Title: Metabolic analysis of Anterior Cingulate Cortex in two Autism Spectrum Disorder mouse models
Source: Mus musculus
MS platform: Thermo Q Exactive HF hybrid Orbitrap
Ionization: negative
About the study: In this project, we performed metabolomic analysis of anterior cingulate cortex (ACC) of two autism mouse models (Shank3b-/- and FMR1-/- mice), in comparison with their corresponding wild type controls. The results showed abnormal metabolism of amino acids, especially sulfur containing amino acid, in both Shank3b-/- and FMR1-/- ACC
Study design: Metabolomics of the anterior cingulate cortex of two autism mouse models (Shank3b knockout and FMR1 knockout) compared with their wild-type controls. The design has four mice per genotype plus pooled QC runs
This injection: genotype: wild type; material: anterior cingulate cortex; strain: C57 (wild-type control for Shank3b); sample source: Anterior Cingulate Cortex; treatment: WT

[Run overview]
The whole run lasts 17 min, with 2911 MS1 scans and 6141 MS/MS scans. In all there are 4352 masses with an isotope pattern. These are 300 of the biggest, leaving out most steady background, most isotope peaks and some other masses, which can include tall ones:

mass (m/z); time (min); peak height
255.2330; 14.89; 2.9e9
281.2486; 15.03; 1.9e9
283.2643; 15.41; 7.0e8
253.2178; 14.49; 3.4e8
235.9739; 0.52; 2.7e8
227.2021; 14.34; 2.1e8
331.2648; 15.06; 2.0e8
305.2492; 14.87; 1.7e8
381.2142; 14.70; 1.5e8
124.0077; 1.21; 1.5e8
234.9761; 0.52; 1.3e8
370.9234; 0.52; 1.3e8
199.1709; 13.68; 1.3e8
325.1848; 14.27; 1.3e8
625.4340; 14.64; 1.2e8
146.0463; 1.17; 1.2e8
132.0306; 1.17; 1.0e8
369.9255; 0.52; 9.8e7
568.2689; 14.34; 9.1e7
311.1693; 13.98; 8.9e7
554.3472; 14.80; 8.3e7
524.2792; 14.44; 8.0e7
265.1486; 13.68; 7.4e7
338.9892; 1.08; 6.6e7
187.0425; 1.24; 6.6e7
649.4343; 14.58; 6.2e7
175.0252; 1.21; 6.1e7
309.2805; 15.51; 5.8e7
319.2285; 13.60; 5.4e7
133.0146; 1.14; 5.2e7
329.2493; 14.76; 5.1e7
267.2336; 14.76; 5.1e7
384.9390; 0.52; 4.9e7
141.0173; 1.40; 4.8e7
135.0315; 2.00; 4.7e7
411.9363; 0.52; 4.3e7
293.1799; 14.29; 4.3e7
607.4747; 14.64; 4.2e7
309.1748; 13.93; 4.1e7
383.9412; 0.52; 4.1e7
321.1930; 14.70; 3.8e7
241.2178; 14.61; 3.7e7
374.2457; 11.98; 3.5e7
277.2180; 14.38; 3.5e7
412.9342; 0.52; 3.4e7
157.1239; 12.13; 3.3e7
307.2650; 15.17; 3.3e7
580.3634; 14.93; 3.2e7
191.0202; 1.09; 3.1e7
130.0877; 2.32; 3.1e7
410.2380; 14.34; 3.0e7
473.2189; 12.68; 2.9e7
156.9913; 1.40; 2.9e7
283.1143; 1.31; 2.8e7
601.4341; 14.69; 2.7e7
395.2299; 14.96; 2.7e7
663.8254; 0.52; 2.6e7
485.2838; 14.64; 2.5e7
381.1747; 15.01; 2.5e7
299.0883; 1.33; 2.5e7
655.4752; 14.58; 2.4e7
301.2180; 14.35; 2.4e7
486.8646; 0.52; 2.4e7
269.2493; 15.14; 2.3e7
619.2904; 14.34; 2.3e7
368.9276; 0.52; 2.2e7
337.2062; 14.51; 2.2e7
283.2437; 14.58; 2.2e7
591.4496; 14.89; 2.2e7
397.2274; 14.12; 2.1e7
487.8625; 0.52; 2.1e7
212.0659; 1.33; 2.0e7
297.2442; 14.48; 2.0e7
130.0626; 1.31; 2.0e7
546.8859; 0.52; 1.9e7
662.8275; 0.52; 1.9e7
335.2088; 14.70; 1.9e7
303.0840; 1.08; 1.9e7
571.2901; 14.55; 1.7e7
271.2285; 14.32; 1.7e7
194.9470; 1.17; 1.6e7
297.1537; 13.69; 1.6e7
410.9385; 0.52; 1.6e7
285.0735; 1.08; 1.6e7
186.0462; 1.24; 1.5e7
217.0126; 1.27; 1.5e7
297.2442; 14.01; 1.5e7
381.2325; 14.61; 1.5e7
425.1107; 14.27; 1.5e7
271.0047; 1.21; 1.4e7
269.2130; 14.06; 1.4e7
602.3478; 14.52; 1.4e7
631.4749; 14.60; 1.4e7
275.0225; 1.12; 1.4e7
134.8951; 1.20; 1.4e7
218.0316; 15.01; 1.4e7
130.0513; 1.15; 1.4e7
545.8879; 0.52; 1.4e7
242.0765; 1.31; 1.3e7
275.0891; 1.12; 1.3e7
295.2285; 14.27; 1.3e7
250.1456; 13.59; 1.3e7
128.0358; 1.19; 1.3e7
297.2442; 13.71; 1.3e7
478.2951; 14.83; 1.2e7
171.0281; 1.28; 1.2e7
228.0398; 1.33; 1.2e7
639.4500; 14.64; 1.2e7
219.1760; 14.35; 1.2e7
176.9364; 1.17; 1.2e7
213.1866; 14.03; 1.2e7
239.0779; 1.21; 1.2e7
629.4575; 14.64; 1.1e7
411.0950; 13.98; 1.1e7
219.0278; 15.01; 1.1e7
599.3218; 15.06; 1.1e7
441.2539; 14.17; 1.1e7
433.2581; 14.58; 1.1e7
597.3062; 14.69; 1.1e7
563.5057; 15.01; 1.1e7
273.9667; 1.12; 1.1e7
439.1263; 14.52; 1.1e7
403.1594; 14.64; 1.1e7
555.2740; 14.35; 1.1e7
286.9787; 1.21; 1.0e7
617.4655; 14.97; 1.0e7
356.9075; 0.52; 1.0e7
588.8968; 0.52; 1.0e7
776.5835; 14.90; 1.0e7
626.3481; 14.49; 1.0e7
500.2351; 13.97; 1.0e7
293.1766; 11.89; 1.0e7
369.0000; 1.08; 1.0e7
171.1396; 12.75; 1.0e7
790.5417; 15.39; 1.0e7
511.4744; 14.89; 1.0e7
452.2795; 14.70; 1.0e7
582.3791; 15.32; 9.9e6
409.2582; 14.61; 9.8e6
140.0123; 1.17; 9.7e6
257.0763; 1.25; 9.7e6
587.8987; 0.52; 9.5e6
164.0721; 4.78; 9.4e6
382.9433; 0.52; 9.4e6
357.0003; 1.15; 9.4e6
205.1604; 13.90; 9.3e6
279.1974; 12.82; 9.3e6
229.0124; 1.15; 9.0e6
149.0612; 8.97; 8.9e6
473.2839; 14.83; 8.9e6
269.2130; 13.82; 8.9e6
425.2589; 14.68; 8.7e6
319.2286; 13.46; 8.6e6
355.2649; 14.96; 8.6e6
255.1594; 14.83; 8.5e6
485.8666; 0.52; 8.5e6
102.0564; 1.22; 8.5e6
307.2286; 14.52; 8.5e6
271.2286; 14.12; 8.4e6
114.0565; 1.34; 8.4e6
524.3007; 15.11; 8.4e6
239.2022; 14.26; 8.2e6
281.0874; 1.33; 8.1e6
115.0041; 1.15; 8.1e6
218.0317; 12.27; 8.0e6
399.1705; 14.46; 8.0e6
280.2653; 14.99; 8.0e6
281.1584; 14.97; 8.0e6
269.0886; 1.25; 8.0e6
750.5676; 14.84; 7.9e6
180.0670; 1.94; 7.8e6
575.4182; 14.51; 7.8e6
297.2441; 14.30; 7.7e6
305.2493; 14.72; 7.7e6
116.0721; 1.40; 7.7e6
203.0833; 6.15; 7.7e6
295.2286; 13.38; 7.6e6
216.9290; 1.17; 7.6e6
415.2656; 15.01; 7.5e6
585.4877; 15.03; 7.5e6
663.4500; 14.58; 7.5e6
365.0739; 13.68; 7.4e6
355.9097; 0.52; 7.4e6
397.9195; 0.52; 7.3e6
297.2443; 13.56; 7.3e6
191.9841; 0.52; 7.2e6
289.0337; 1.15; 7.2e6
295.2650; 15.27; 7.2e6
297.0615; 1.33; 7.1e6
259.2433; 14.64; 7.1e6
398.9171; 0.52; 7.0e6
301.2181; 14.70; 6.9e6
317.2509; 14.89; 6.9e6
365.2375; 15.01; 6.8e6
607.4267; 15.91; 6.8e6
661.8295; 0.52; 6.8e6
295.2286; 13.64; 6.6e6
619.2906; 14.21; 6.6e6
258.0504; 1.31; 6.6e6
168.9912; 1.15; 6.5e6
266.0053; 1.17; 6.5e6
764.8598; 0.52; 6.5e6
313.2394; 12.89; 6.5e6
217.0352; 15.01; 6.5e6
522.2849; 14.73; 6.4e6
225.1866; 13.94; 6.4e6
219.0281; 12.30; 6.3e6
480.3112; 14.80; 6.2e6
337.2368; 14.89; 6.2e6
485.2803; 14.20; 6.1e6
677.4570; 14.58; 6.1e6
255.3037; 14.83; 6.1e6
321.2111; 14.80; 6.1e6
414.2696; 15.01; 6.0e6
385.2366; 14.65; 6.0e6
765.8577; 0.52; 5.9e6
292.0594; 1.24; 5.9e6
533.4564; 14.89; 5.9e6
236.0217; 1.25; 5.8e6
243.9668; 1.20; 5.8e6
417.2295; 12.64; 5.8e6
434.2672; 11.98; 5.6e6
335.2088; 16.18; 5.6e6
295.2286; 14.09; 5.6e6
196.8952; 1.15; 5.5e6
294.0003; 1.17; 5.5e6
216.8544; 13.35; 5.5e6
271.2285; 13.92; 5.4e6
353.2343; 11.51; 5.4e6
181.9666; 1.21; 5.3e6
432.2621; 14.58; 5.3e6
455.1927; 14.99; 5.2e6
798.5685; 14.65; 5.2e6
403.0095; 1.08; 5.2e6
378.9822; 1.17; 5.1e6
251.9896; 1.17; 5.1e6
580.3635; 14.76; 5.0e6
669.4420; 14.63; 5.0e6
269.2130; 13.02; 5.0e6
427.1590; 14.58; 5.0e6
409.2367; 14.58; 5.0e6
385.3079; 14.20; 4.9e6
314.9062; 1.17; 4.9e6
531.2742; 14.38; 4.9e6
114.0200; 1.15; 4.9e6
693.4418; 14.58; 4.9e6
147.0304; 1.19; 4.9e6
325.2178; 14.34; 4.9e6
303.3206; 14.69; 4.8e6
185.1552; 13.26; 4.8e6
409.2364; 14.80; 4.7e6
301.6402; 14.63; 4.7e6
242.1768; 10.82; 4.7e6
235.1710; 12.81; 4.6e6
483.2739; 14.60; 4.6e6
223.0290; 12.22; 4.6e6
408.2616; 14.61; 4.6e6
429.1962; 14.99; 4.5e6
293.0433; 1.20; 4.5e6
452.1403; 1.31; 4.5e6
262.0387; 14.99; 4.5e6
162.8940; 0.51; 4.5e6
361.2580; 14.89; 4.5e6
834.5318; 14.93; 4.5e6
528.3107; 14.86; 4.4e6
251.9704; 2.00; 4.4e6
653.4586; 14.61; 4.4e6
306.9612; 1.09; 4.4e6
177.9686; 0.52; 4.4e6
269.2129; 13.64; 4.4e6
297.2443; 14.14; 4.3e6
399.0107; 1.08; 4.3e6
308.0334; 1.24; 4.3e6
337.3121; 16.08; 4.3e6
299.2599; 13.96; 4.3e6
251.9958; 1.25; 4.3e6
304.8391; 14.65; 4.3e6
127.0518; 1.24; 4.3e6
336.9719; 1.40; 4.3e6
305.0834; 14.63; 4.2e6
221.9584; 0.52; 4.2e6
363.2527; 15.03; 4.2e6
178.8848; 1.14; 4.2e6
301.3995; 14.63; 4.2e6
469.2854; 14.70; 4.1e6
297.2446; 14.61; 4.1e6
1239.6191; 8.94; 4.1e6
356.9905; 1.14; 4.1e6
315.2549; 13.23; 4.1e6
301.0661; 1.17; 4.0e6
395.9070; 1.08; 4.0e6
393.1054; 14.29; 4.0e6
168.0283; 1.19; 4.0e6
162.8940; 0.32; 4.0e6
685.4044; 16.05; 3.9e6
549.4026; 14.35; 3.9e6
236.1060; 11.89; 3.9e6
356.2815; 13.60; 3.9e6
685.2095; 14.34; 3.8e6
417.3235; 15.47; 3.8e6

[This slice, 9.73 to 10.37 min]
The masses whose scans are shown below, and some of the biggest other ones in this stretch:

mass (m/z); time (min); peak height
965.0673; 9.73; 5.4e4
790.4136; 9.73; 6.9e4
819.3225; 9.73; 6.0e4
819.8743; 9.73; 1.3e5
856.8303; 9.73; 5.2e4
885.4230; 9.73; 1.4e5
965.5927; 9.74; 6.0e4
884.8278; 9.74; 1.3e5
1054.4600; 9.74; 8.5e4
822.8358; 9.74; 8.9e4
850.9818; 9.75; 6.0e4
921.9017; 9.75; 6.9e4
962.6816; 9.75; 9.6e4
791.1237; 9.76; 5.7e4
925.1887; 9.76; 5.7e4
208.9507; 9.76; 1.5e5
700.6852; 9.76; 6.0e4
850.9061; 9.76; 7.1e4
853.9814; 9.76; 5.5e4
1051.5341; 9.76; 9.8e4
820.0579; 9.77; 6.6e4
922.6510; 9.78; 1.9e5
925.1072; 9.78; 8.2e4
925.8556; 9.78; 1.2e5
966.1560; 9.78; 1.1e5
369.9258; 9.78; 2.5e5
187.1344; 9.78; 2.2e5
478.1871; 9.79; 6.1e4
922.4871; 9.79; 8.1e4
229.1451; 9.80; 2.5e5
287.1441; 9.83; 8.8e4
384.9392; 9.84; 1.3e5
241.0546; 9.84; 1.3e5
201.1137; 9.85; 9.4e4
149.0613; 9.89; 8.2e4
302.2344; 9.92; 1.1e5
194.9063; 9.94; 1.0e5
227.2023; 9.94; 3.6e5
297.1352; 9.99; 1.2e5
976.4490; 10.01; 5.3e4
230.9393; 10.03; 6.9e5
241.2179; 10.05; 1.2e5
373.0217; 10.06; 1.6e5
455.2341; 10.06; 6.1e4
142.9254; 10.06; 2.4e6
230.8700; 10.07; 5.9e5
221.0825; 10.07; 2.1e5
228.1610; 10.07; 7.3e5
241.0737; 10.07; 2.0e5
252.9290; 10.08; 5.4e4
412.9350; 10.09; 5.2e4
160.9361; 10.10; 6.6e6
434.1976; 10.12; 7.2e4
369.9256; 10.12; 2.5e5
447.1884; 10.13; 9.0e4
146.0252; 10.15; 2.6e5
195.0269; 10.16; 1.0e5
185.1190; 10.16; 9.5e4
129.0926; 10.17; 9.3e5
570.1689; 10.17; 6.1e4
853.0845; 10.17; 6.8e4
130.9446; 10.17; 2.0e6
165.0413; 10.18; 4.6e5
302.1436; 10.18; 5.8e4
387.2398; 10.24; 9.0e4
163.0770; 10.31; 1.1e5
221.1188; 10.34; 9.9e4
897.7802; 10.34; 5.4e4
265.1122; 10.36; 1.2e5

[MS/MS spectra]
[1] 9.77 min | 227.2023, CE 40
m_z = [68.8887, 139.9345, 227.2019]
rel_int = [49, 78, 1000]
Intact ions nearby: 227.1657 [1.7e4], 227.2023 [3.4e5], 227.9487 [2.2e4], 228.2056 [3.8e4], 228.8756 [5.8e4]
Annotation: Best ion formula, uncertain: C14H27O2-. A better scan would help confirm this.

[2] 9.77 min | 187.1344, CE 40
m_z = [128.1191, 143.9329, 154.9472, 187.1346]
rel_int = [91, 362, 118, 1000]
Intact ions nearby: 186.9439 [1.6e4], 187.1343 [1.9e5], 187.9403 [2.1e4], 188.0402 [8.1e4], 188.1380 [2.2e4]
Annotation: Best ion formula, uncertain: C10H19O3-.

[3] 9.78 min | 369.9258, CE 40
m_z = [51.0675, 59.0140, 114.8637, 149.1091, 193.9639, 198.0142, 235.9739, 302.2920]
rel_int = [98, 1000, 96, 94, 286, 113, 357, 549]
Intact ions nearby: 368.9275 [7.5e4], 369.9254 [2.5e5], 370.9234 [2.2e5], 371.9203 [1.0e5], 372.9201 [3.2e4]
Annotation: Likely inorganic or metal-containing ion.

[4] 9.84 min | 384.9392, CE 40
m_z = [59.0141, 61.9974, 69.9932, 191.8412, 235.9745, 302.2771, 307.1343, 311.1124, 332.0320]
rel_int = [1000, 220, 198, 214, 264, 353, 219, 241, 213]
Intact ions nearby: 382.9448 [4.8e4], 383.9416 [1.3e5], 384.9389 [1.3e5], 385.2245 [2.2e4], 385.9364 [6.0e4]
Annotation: Likely inorganic or metal-containing ion. A better scan would help confirm this.

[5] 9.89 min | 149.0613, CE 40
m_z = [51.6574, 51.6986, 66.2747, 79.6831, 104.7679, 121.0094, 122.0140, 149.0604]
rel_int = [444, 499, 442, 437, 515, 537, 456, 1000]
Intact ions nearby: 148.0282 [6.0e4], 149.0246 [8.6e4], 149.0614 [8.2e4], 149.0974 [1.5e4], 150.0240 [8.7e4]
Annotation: Best ion formula, uncertain: C9H9O2-. A better scan would help confirm this. Some main peaks are unassigned, so the spectrum may be mixed. The spectrum may be mixed.

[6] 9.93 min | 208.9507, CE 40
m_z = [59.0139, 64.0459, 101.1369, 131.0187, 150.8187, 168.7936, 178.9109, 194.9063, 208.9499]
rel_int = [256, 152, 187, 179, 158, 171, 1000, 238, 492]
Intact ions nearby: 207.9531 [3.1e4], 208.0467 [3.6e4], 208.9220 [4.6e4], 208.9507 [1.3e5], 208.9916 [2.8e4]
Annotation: Likely inorganic or metal-containing ion. A better scan would help confirm this.

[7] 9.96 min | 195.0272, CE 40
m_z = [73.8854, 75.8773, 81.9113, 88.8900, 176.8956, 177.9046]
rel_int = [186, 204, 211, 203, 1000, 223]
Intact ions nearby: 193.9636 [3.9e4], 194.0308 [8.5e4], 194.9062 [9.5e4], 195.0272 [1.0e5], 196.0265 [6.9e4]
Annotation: Likely inorganic or metal-containing ion. The spectrum may be mixed.

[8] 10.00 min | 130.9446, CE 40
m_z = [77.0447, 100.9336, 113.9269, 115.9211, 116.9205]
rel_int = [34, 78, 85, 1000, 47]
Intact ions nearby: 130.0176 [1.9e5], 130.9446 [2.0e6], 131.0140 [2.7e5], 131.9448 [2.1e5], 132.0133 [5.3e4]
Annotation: Likely inorganic or metal-containing ion.

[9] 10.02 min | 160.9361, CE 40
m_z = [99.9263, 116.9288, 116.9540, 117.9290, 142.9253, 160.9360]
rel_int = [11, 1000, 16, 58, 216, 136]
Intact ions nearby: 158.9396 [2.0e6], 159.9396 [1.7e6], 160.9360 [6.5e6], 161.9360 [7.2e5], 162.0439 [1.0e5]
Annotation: Likely inorganic or metal-containing ion.

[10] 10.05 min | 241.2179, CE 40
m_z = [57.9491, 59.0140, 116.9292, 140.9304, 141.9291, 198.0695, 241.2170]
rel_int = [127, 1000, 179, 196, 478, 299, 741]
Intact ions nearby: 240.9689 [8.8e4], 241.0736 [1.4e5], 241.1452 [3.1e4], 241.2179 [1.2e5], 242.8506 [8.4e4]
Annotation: Ion C15H29O2-, likely [M-H]- of C15H30O2; structure open. The spectrum may be mixed.

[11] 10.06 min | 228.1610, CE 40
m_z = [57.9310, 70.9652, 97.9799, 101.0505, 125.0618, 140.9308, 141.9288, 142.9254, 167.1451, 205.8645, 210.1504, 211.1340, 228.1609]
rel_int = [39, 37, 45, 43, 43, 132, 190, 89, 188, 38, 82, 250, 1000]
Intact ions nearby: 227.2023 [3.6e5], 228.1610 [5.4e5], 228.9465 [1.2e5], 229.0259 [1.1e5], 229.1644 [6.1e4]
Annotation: Ion C12H22NO3-, likely [M-H]- of C12H23NO3; structure open.

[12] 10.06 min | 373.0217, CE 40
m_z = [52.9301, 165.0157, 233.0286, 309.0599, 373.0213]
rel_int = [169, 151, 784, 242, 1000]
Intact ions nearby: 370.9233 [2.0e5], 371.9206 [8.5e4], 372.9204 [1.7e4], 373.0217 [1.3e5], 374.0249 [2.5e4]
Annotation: Best ion formula, uncertain: C18H13O5S2-.
Possible structures for C18H14O5S2 [M-H]- (probability): 2-(benzenesulfonyl)-3-phenylbenzenesulfonic acid, O=S(=O)(O)c1cccc(-c2ccccc2)c1S(=O)(=O)c1ccccc1: 35% | 2,4-bis(benzenesulfonyl)phenol, O=S(=O)(c1ccccc1)c1ccc(O)c(S(=O)(=O)c2ccccc2)c1: 8% | 2,3-bis(benzenesulfonyl)phenol, O=S(=O)(c1ccccc1)c1cccc(O)c1S(=O)(=O)c1ccccc1: 5% | other: 52%
Peaks: 233.0286: C12H9O3S- | 309.0599: C18H13O3S- | 373.0213: precursor

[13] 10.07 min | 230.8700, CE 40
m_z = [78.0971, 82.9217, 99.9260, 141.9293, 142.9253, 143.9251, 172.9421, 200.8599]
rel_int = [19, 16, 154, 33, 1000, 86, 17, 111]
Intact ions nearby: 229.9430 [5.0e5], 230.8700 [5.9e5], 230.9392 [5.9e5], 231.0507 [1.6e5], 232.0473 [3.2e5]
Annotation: Likely inorganic or metal-containing ion. The spectrum may be mixed.

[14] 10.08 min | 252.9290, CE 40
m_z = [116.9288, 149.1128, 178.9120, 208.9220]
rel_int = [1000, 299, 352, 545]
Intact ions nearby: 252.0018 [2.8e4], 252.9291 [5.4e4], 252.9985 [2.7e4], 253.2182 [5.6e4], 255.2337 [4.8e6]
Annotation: Likely inorganic or metal-containing ion. The spectrum may be mixed.

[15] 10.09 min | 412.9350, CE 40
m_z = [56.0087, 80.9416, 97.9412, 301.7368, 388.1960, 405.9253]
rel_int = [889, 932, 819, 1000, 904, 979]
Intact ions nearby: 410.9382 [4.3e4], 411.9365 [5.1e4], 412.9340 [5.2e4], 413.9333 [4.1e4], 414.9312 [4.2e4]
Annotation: Likely inorganic or metal-containing ion.

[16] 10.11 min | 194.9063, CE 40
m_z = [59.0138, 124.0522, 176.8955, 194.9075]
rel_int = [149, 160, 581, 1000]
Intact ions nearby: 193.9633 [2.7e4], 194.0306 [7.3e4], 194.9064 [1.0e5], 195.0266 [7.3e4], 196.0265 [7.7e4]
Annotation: Likely inorganic or metal-containing ion. A better scan would help confirm this.

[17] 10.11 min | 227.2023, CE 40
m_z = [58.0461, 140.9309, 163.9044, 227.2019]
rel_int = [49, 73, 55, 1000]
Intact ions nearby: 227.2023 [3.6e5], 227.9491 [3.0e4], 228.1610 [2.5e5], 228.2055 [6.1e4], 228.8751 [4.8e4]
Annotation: Best ion formula, uncertain: C14H27O2-.

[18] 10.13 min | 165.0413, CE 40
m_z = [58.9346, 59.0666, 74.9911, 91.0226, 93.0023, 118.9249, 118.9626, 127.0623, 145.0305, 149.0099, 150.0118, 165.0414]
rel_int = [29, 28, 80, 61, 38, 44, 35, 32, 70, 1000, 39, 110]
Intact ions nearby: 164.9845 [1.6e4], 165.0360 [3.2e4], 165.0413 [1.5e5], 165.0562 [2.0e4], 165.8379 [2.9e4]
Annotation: Formula candidates: C6H13OS2-, score 0.50. If right, neutral C6H14OS2, [M-H]-. Assuming C6H13OS2-: assigned product ions: 149.0099 C5H9OS2-, 91.0226 C3H7OS-, 74.9911 C2H3OS-. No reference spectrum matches.

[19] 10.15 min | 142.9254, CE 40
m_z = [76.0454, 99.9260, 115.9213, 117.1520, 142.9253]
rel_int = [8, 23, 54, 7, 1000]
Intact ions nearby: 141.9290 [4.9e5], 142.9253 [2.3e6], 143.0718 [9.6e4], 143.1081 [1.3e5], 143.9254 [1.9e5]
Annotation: Best ion formula, uncertain: C3BrN2-. A better scan would help confirm this.

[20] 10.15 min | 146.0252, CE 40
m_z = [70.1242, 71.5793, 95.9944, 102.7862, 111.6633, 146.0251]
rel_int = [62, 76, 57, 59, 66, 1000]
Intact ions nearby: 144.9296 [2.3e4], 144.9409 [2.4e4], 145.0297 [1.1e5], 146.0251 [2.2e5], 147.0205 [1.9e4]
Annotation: Best ion formula, uncertain: C8H4NO2-. A better scan would help confirm this.

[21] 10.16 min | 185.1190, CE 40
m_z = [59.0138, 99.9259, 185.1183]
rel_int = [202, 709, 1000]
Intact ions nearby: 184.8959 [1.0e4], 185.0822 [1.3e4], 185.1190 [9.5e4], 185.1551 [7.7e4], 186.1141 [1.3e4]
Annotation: Best ion formula, uncertain: C10H17O3-. The spectrum may be mixed.

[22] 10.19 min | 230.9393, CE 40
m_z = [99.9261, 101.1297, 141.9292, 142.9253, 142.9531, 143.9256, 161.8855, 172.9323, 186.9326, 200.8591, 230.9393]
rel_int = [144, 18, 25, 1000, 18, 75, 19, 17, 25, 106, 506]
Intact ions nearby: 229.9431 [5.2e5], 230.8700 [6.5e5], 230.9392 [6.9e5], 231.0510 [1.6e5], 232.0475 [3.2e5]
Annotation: Likely inorganic or metal-containing ion. The spectrum may be mixed.

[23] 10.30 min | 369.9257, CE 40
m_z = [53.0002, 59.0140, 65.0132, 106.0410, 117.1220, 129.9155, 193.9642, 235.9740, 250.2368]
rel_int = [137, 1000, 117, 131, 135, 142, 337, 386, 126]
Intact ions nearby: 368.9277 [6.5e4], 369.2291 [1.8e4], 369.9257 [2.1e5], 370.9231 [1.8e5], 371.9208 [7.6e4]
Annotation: Likely inorganic or metal-containing ion. A better scan would help confirm this.

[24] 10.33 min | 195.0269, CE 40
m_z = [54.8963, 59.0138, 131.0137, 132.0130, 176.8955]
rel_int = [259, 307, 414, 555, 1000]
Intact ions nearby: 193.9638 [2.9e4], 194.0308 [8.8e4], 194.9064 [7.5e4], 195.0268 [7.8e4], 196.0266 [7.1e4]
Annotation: Likely inorganic or metal-containing ion. A better scan would help confirm this.

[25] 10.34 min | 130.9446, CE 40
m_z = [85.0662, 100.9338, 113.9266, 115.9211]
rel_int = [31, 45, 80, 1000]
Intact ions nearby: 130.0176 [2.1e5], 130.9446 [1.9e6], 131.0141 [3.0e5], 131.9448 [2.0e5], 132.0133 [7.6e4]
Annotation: Likely inorganic or metal-containing ion.

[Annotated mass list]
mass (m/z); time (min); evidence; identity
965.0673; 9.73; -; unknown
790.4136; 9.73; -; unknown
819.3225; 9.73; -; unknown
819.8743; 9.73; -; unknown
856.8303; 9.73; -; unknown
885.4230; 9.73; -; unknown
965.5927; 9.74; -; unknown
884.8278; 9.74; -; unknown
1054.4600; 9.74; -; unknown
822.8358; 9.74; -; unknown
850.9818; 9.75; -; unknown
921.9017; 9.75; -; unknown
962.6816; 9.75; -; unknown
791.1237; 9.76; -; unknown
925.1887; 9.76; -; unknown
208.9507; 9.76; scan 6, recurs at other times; probably an inorganic or metal-containing ion (perhaps background, or a peak's tail)
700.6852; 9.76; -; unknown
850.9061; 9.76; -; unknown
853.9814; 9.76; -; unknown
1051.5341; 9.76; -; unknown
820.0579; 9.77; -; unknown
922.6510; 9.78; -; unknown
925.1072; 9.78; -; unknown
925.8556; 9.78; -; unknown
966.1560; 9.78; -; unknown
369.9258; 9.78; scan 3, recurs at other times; probably an inorganic or metal-containing ion (perhaps background, or a peak's tail)
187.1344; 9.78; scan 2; tentatively C10H19O3-
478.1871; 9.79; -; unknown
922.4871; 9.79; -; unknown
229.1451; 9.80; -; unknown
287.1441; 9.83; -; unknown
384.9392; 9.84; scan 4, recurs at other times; probably an inorganic or metal-containing ion (perhaps background, or a peak's tail)
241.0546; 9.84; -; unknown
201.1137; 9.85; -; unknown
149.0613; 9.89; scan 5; tentatively C9H9O2- (the spectrum may be mixed)
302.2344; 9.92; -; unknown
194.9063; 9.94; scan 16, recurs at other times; probably an inorganic or metal-containing ion (perhaps background, or a peak's tail)
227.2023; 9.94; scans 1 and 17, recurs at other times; tentatively C14H27O2- (perhaps background, or a peak's tail)
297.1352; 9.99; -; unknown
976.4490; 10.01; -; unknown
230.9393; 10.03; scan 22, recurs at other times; probably an inorganic or metal-containing ion (perhaps background, or a peak's tail)
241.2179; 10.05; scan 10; probably C15H30O2 [M-H]- (the spectrum may be mixed)
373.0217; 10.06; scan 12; tentatively C18H13O5S2-
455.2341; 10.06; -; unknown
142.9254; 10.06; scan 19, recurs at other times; tentatively C3BrN2- (perhaps background, or a peak's tail)
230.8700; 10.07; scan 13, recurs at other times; probably an inorganic or metal-containing ion (perhaps background, or a peak's tail)
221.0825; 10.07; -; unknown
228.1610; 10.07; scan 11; probably C12H23NO3 [M-H]-
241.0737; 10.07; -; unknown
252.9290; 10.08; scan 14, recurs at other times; probably an inorganic or metal-containing ion (perhaps background, or a peak's tail)
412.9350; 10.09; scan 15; probably an inorganic or metal-containing ion
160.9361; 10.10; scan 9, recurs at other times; probably an inorganic or metal-containing ion (perhaps background, or a peak's tail)
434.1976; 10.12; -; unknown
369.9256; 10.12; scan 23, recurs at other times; probably an inorganic or metal-containing ion (perhaps background, or a peak's tail)
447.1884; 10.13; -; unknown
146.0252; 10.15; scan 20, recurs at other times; tentatively C8H4NO2- (perhaps background, or a peak's tail)
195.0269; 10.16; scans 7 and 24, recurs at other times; probably an inorganic or metal-containing ion (perhaps background, or a peak's tail)
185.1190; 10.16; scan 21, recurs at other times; tentatively C10H17O3- (the spectrum may be mixed) (perhaps background, or a peak's tail)
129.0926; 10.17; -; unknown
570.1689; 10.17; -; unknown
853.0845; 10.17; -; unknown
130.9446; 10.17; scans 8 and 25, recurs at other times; probably an inorganic or metal-containing ion (perhaps background, or a peak's tail)
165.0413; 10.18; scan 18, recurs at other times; unknown (perhaps background, or a peak's tail)
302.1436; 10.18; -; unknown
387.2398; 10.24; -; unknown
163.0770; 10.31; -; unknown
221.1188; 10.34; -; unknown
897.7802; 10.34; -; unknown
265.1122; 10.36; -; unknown